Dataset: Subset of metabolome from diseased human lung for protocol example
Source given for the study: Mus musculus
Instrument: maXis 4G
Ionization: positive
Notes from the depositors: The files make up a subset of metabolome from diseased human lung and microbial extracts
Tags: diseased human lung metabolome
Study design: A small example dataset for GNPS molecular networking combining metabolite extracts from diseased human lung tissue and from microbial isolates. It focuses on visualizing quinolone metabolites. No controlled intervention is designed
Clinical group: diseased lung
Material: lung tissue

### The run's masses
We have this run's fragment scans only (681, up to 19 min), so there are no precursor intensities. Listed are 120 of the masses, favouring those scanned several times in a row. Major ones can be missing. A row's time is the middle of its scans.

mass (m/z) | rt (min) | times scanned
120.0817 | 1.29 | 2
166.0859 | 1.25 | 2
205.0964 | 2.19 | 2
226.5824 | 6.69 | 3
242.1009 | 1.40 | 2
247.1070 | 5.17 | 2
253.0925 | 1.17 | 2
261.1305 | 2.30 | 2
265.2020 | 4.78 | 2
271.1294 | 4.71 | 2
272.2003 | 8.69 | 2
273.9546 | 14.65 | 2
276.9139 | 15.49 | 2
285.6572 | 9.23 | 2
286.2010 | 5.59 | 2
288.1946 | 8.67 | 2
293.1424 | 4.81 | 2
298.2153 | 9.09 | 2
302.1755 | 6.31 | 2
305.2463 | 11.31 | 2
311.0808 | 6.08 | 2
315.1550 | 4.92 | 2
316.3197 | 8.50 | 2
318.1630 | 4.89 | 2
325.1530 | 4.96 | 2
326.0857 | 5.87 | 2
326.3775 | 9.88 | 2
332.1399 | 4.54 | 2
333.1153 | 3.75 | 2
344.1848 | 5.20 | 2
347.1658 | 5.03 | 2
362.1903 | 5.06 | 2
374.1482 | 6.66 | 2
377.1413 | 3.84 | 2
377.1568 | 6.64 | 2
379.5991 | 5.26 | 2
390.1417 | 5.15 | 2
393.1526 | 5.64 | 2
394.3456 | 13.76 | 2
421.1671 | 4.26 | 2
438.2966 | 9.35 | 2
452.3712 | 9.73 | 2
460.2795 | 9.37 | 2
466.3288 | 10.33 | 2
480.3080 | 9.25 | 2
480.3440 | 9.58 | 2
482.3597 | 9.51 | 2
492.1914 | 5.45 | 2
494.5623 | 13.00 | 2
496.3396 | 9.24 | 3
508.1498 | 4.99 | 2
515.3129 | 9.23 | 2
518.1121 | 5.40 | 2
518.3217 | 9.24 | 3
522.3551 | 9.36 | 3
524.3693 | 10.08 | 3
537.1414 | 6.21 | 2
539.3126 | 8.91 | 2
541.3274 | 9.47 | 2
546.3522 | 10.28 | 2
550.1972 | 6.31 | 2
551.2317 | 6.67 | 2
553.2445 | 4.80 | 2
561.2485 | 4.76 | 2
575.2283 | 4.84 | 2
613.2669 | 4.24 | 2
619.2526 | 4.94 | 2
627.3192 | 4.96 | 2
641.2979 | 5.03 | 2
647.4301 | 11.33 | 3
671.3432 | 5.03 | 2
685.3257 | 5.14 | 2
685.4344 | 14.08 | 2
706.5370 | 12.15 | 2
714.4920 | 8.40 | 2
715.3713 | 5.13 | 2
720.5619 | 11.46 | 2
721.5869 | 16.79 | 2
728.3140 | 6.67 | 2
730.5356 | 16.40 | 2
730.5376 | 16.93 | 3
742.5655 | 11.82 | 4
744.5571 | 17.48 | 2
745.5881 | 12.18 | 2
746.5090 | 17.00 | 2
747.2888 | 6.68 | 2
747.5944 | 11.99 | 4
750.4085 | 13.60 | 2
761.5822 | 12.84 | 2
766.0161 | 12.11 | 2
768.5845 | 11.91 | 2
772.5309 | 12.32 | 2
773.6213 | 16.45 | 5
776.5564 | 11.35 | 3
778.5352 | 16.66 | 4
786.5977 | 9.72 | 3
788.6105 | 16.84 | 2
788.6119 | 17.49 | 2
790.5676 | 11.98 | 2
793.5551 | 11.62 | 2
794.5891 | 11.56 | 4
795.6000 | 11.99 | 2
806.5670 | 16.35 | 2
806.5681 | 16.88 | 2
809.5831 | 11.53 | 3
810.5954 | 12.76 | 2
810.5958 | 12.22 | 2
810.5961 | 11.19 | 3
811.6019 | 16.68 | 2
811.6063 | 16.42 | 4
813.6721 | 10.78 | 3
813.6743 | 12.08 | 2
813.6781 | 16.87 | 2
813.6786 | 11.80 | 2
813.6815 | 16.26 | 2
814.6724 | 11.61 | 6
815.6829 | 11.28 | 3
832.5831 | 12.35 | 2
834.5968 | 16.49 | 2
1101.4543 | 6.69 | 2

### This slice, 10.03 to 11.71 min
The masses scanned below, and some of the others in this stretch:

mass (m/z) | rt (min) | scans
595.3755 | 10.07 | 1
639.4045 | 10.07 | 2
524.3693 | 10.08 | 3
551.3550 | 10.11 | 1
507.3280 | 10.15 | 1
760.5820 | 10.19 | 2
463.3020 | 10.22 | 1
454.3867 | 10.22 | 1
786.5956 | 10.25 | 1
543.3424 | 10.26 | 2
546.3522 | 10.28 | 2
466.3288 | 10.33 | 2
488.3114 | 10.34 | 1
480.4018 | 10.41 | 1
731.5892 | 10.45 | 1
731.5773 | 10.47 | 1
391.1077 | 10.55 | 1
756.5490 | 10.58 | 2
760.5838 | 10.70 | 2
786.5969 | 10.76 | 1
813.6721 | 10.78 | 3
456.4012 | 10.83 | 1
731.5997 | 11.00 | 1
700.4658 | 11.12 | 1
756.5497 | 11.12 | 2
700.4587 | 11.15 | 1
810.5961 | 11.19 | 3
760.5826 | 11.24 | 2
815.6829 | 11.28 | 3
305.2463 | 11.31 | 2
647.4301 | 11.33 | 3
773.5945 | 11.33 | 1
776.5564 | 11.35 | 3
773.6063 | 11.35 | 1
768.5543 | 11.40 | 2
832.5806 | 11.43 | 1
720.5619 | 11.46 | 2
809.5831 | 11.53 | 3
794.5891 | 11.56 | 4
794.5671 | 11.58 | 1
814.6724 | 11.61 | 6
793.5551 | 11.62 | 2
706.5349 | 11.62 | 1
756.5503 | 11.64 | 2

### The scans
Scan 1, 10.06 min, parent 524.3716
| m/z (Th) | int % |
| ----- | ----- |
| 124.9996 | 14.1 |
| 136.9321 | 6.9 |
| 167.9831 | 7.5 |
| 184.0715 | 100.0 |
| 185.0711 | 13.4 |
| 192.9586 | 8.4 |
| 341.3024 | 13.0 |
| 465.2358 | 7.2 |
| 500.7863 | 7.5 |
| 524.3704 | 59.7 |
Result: Ion formula C26H55NO7P+; adduct and structure open. (p = 1.00) Class: Glycerophospholipids.

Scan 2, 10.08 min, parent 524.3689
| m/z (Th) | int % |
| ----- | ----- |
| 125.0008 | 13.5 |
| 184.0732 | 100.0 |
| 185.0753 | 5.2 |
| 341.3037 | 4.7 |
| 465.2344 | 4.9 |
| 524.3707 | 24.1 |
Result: lysophosphatidylcholine; LPC 18:0; C26H54NO7P; [M+H]+.

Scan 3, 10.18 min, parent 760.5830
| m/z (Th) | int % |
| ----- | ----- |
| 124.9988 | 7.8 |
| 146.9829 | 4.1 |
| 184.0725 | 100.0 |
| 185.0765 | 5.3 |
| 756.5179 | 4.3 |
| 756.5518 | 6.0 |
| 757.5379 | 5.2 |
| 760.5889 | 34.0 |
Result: Likely formula C42H82NO8P ([M+H]+, ion C42H83NO8P+). (p = 0.95) Class: Glycerophospholipids.

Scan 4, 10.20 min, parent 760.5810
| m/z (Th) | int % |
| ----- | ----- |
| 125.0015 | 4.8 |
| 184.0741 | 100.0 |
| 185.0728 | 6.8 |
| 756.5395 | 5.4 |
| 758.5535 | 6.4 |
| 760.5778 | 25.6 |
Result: Fragments are those of a phosphatidylcholine. Mass fits PC 34:1, C42H82NO8P, as [M+H]+.

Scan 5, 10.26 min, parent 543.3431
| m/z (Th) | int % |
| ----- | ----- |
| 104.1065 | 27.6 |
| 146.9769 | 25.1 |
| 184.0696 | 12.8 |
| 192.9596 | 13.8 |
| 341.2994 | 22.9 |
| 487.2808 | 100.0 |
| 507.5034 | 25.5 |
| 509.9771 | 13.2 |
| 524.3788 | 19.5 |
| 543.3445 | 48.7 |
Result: Precursor loses C4H8 to 487.2808. Fragments with one fitting formula: 104.1065 C5H14NO+. Commonly read as 104.1065 (choline), though other structures fit.

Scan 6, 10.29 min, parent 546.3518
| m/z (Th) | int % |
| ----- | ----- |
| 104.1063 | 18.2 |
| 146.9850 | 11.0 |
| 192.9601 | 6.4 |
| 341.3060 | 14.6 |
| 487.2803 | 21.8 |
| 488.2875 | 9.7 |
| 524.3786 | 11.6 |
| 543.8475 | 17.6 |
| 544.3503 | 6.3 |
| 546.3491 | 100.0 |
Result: Ion formula C26H54NNaO7P+; adduct and structure open. This ion alone may not settle the call.

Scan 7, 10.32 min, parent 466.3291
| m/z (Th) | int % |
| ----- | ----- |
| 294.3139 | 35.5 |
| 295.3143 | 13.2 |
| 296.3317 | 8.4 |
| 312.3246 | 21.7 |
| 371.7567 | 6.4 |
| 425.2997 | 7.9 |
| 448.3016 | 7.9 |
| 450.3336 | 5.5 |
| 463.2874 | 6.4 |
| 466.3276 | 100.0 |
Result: Best ion formula, uncertain: C23H49NO6P+. (p = 0.86) Class: Glycerophospholipids.

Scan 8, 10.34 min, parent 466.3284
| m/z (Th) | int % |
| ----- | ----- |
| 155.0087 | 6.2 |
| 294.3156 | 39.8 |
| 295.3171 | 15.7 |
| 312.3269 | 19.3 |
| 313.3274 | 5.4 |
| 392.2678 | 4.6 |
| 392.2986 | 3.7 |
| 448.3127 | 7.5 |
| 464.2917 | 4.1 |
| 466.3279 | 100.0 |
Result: Likely formula C23H48NO6P ([M+H]+, ion C23H49NO6P+). (p = 0.95). Class: Glycerophospholipids.
Structure candidates for C23H48NO6P [M+H]+, most likely first:
- CCCCCCCCC=CCCCCCCCCNCCOP(=O)(O)OCC(O)CO (in silico) (0.09)
- not listed (0.91)

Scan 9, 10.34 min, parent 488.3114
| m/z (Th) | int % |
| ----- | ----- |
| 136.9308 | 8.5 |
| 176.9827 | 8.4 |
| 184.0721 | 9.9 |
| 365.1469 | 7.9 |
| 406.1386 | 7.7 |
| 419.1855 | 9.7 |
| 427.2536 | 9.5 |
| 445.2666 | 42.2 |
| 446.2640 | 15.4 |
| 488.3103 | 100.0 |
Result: Appears at about the same time as scan 8, and the two masses fit one molecule, C23H48NO6P, as [M+H]+ there and [M+Na]+ here. So this ion is probably C23H48NNaO6P+.

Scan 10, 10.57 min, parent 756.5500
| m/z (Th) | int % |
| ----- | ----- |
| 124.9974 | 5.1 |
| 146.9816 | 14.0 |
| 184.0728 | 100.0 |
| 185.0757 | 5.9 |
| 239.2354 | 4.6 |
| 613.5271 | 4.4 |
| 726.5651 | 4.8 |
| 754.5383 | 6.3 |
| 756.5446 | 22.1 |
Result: Likely formula C42H78NO8P ([M+H]+, ion C42H79NO8P+). (p = 0.95) Class: Glycerophospholipids.

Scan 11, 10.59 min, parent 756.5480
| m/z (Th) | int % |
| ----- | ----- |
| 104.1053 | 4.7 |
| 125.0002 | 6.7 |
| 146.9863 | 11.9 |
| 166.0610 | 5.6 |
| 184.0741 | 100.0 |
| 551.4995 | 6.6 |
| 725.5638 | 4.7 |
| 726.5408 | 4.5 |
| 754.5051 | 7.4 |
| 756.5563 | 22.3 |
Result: Likely formula C42H78NO8P ([M+H]+, ion C42H79NO8P+). (p = 0.93) Class: Glycerophospholipids.

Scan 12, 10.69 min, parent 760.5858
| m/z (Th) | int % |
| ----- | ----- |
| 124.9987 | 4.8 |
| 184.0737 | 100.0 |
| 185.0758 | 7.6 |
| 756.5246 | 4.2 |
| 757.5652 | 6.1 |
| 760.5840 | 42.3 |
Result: Likely formula C42H82NO8P ([M+H]+, ion C42H83NO8P+). (p = 0.95) Class: Glycerophospholipids.

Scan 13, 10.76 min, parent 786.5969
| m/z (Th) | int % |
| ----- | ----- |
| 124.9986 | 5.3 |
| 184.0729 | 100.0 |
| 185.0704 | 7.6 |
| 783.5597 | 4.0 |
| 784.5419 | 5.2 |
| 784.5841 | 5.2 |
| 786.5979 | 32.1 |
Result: Ion formula C44H85NO8P+; adduct and structure open. (p = 1.00)

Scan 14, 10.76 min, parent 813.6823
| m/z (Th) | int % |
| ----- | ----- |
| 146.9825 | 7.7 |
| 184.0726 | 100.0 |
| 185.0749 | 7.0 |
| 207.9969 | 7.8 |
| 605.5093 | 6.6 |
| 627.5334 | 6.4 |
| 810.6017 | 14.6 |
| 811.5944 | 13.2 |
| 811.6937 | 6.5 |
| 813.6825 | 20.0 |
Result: Likely formula C47H93N2O6P ([M+H]+, ion C47H94N2O6P+). (p = 0.92) Class: Sphingolipids.

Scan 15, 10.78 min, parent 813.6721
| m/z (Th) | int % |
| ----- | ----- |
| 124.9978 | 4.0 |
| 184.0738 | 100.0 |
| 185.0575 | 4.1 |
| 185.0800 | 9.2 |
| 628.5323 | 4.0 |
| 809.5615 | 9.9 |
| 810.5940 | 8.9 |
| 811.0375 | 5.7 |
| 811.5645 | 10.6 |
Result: Likely formula C47H93N2O6P ([M+H]+, ion C47H94N2O6P+). (p = 0.87) Class: Sphingolipids. This scan alone may not settle the call.

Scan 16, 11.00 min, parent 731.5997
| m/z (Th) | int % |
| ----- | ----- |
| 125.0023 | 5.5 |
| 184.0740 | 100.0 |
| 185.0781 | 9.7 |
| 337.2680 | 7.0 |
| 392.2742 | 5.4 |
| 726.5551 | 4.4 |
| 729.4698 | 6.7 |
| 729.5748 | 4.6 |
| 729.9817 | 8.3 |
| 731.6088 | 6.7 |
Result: Ion formula C41H84N2O6P+; adduct and structure open. (p = 1.00) Class: Sphingolipids.

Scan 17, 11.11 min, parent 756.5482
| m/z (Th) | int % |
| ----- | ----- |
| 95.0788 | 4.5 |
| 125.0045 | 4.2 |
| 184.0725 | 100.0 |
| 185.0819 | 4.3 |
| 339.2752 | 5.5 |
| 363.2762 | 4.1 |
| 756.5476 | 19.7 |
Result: Likely formula C42H78NO8P ([M+H]+, ion C42H79NO8P+). (p = 0.94) Class: Glycerophospholipids.

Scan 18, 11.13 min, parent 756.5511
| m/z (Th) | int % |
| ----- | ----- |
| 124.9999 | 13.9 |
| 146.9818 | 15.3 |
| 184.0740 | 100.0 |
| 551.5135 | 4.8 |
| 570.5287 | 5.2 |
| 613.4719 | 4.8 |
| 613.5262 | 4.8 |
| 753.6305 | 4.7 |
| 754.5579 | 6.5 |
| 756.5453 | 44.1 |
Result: Likely formula C42H78NO8P ([M+H]+, ion C42H79NO8P+). (p = 0.93) Class: Glycerophospholipids.

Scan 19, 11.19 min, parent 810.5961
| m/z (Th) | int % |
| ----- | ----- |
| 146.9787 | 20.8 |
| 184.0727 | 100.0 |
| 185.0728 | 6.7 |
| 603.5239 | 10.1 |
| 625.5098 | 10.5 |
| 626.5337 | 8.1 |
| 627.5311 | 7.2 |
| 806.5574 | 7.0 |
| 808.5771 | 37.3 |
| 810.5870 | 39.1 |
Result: Likely formula C46H84NO8P ([M+H]+, ion C46H85NO8P+). (p = 0.89) Class: Glycerophospholipids.

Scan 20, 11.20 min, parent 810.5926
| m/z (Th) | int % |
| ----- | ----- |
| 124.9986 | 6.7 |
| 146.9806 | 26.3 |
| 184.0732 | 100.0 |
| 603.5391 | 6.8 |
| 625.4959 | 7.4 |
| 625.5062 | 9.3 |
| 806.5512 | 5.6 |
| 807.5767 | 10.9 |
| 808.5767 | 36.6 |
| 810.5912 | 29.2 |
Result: Likely formula C46H84NO8P ([M+H]+, ion C46H85NO8P+). (p = 0.87) Class: Glycerophospholipids. This scan alone may not settle the call.

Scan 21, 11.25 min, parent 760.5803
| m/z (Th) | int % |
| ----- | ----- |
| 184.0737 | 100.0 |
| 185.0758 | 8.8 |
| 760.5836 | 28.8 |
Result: [M+H]+ of PC 34:1, C42H82NO8P (rule-based lipid annotation).

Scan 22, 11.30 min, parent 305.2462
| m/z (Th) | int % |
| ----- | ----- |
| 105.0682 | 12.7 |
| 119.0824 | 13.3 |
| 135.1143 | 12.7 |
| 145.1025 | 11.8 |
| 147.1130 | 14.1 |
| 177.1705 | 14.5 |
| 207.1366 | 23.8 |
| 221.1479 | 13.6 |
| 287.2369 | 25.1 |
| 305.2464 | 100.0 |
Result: Ion formula C20H33O2+; adduct and structure open.

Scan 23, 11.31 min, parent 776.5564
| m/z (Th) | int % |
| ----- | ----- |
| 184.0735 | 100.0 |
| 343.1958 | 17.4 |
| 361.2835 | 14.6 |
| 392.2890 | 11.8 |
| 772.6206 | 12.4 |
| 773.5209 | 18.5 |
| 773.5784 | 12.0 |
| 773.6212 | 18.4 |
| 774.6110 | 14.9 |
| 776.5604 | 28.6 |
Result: Best ion formula, uncertain: C45H79NO7P+.

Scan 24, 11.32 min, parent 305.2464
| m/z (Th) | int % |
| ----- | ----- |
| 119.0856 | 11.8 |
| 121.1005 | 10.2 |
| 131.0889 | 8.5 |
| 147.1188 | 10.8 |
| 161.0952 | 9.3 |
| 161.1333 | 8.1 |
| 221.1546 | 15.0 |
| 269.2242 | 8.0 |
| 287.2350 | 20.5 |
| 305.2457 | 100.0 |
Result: Ion formula C20H33O2+; adduct and structure open. (p = 1.00)

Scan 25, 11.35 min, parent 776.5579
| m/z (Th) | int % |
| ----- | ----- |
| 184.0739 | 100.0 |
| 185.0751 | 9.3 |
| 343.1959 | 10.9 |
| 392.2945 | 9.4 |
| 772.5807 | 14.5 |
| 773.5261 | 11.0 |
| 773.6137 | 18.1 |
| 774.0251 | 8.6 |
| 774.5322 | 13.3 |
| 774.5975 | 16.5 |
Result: Best ion formula, uncertain: C45H79NO7P+.

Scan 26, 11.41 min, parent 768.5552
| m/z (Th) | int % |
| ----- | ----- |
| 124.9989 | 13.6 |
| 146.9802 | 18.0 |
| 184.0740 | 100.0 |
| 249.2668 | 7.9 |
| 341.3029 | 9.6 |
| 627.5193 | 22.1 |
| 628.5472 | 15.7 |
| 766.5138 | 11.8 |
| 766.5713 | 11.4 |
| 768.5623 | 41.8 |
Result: Best ion formula, uncertain: C43H79NO8P+.

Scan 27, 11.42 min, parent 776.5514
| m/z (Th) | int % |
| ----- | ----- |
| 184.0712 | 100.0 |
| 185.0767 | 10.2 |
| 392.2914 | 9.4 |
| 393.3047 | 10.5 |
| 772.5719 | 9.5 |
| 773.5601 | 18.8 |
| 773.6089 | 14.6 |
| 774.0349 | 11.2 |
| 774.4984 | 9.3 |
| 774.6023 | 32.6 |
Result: Best ion formula, uncertain: C45H79NO7P+.

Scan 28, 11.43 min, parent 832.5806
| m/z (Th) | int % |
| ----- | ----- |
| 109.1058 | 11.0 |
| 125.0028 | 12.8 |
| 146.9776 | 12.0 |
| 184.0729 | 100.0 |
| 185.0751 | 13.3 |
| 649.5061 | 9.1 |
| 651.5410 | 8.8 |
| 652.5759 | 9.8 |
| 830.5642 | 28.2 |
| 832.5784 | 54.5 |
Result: Likely formula C48H82NO8P ([M+H]+, ion C48H83NO8P+). (p = 0.91) Class: Glycerophospholipids.

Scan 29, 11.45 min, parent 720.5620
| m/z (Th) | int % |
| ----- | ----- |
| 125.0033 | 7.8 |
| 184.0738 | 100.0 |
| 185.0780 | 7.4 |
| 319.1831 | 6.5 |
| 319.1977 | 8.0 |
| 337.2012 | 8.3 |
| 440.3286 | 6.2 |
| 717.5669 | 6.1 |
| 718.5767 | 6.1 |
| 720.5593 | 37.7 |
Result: Lipid PC 31:0 (C39H78NO8P, [M+H]+); chains and positions are not fixed. (p = 0.91)

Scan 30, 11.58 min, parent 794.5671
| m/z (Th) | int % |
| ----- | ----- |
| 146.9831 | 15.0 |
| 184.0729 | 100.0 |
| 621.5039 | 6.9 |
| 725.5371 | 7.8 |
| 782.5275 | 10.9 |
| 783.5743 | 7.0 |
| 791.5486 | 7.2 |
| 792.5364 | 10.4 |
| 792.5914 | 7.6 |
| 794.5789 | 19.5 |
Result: Likely formula C45H80NO8P ([M+H]+, ion C45H81NO8P+). (p = 0.76) Class: Glycerophospholipids.

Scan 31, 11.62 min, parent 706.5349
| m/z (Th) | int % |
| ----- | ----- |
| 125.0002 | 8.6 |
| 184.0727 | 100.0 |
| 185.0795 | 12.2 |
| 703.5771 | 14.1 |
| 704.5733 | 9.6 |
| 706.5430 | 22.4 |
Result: phosphatidylcholine; PC 30:0; C38H76NO8P; [M+H]+.

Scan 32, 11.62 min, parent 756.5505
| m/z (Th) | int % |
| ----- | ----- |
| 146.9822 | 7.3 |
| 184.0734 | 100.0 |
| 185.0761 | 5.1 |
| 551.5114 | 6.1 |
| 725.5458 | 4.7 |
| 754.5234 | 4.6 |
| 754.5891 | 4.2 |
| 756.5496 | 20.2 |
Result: Likely formula C42H78NO8P ([M+H]+, ion C42H79NO8P+). (p = 0.95)

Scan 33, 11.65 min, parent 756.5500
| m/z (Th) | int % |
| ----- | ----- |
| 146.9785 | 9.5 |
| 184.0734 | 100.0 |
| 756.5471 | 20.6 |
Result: Likely formula C42H78NO8P ([M+H]+, ion C42H79NO8P+). (p = 0.96) Class: Glycerophospholipids.

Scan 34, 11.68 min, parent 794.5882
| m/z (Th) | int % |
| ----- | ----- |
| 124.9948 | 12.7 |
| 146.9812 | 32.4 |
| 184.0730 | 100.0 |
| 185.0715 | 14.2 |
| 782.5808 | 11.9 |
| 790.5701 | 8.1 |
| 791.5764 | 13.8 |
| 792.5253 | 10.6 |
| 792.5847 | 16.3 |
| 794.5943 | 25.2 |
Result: Best ion formula, uncertain: C42H85NO10P+. (p = 0.56)

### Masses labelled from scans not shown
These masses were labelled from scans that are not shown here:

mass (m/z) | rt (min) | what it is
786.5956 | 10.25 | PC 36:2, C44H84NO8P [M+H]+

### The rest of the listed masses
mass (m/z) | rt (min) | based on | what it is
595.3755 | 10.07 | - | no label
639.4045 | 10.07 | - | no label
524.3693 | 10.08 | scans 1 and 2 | LPC 18:0, C26H54NO7P [M+H]+
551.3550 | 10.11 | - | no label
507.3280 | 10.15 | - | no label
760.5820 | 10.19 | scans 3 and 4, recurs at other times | PC 34:1, C42H82NO8P [M+H]+ (perhaps background, or a peak's tail)
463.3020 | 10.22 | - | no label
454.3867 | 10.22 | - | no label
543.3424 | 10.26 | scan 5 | no label
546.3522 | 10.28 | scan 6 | probably C26H54NNaO7P+
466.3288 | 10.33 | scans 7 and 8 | probably C23H48NO6P [M+H]+
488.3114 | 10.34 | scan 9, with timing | probably [M+Na]+ of the molecule that gives 466.3288 (C23H48NO6P)
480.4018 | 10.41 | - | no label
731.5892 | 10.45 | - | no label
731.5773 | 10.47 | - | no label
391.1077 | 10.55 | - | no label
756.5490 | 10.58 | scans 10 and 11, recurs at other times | probably C42H78NO8P [M+H]+ (perhaps background, or a peak's tail)
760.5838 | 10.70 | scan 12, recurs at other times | probably C42H82NO8P [M+H]+ (perhaps background, or a peak's tail)
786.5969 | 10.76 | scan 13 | C44H85NO8P+
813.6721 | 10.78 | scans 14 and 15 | probably C47H93N2O6P [M+H]+
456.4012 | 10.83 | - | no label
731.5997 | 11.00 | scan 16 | C41H84N2O6P+
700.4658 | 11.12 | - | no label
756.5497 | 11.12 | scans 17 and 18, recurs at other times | probably C42H78NO8P [M+H]+ (perhaps background, or a peak's tail)
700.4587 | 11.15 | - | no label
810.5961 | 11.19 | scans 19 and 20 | probably C46H84NO8P [M+H]+
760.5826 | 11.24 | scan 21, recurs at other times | PC 34:1, C42H82NO8P [M+H]+ (perhaps background, or a peak's tail)
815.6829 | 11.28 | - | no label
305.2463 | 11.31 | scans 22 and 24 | probably C20H33O2+
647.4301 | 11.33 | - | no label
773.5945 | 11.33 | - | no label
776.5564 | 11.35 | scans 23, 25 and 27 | tentatively C45H79NO7P+
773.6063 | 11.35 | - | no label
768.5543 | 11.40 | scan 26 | tentatively C43H79NO8P+
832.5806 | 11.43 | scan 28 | probably C48H82NO8P [M+H]+
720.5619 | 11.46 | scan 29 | PC 31:0, C39H78NO8P [M+H]+
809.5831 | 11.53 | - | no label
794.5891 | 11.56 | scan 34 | tentatively C42H85NO10P+
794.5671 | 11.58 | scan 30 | probably C45H80NO8P [M+H]+
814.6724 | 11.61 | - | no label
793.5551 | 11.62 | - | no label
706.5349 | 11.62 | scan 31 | PC 30:0, C38H76NO8P [M+H]+
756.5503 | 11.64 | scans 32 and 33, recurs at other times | probably C42H78NO8P [M+H]+ (perhaps background, or a peak's tail)

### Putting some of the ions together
- At 10.33 min, 2 masses probably come from one molecule, C23H48NO6P: 466.3288 [M+H]+ and 488.3114 [M+Na]+.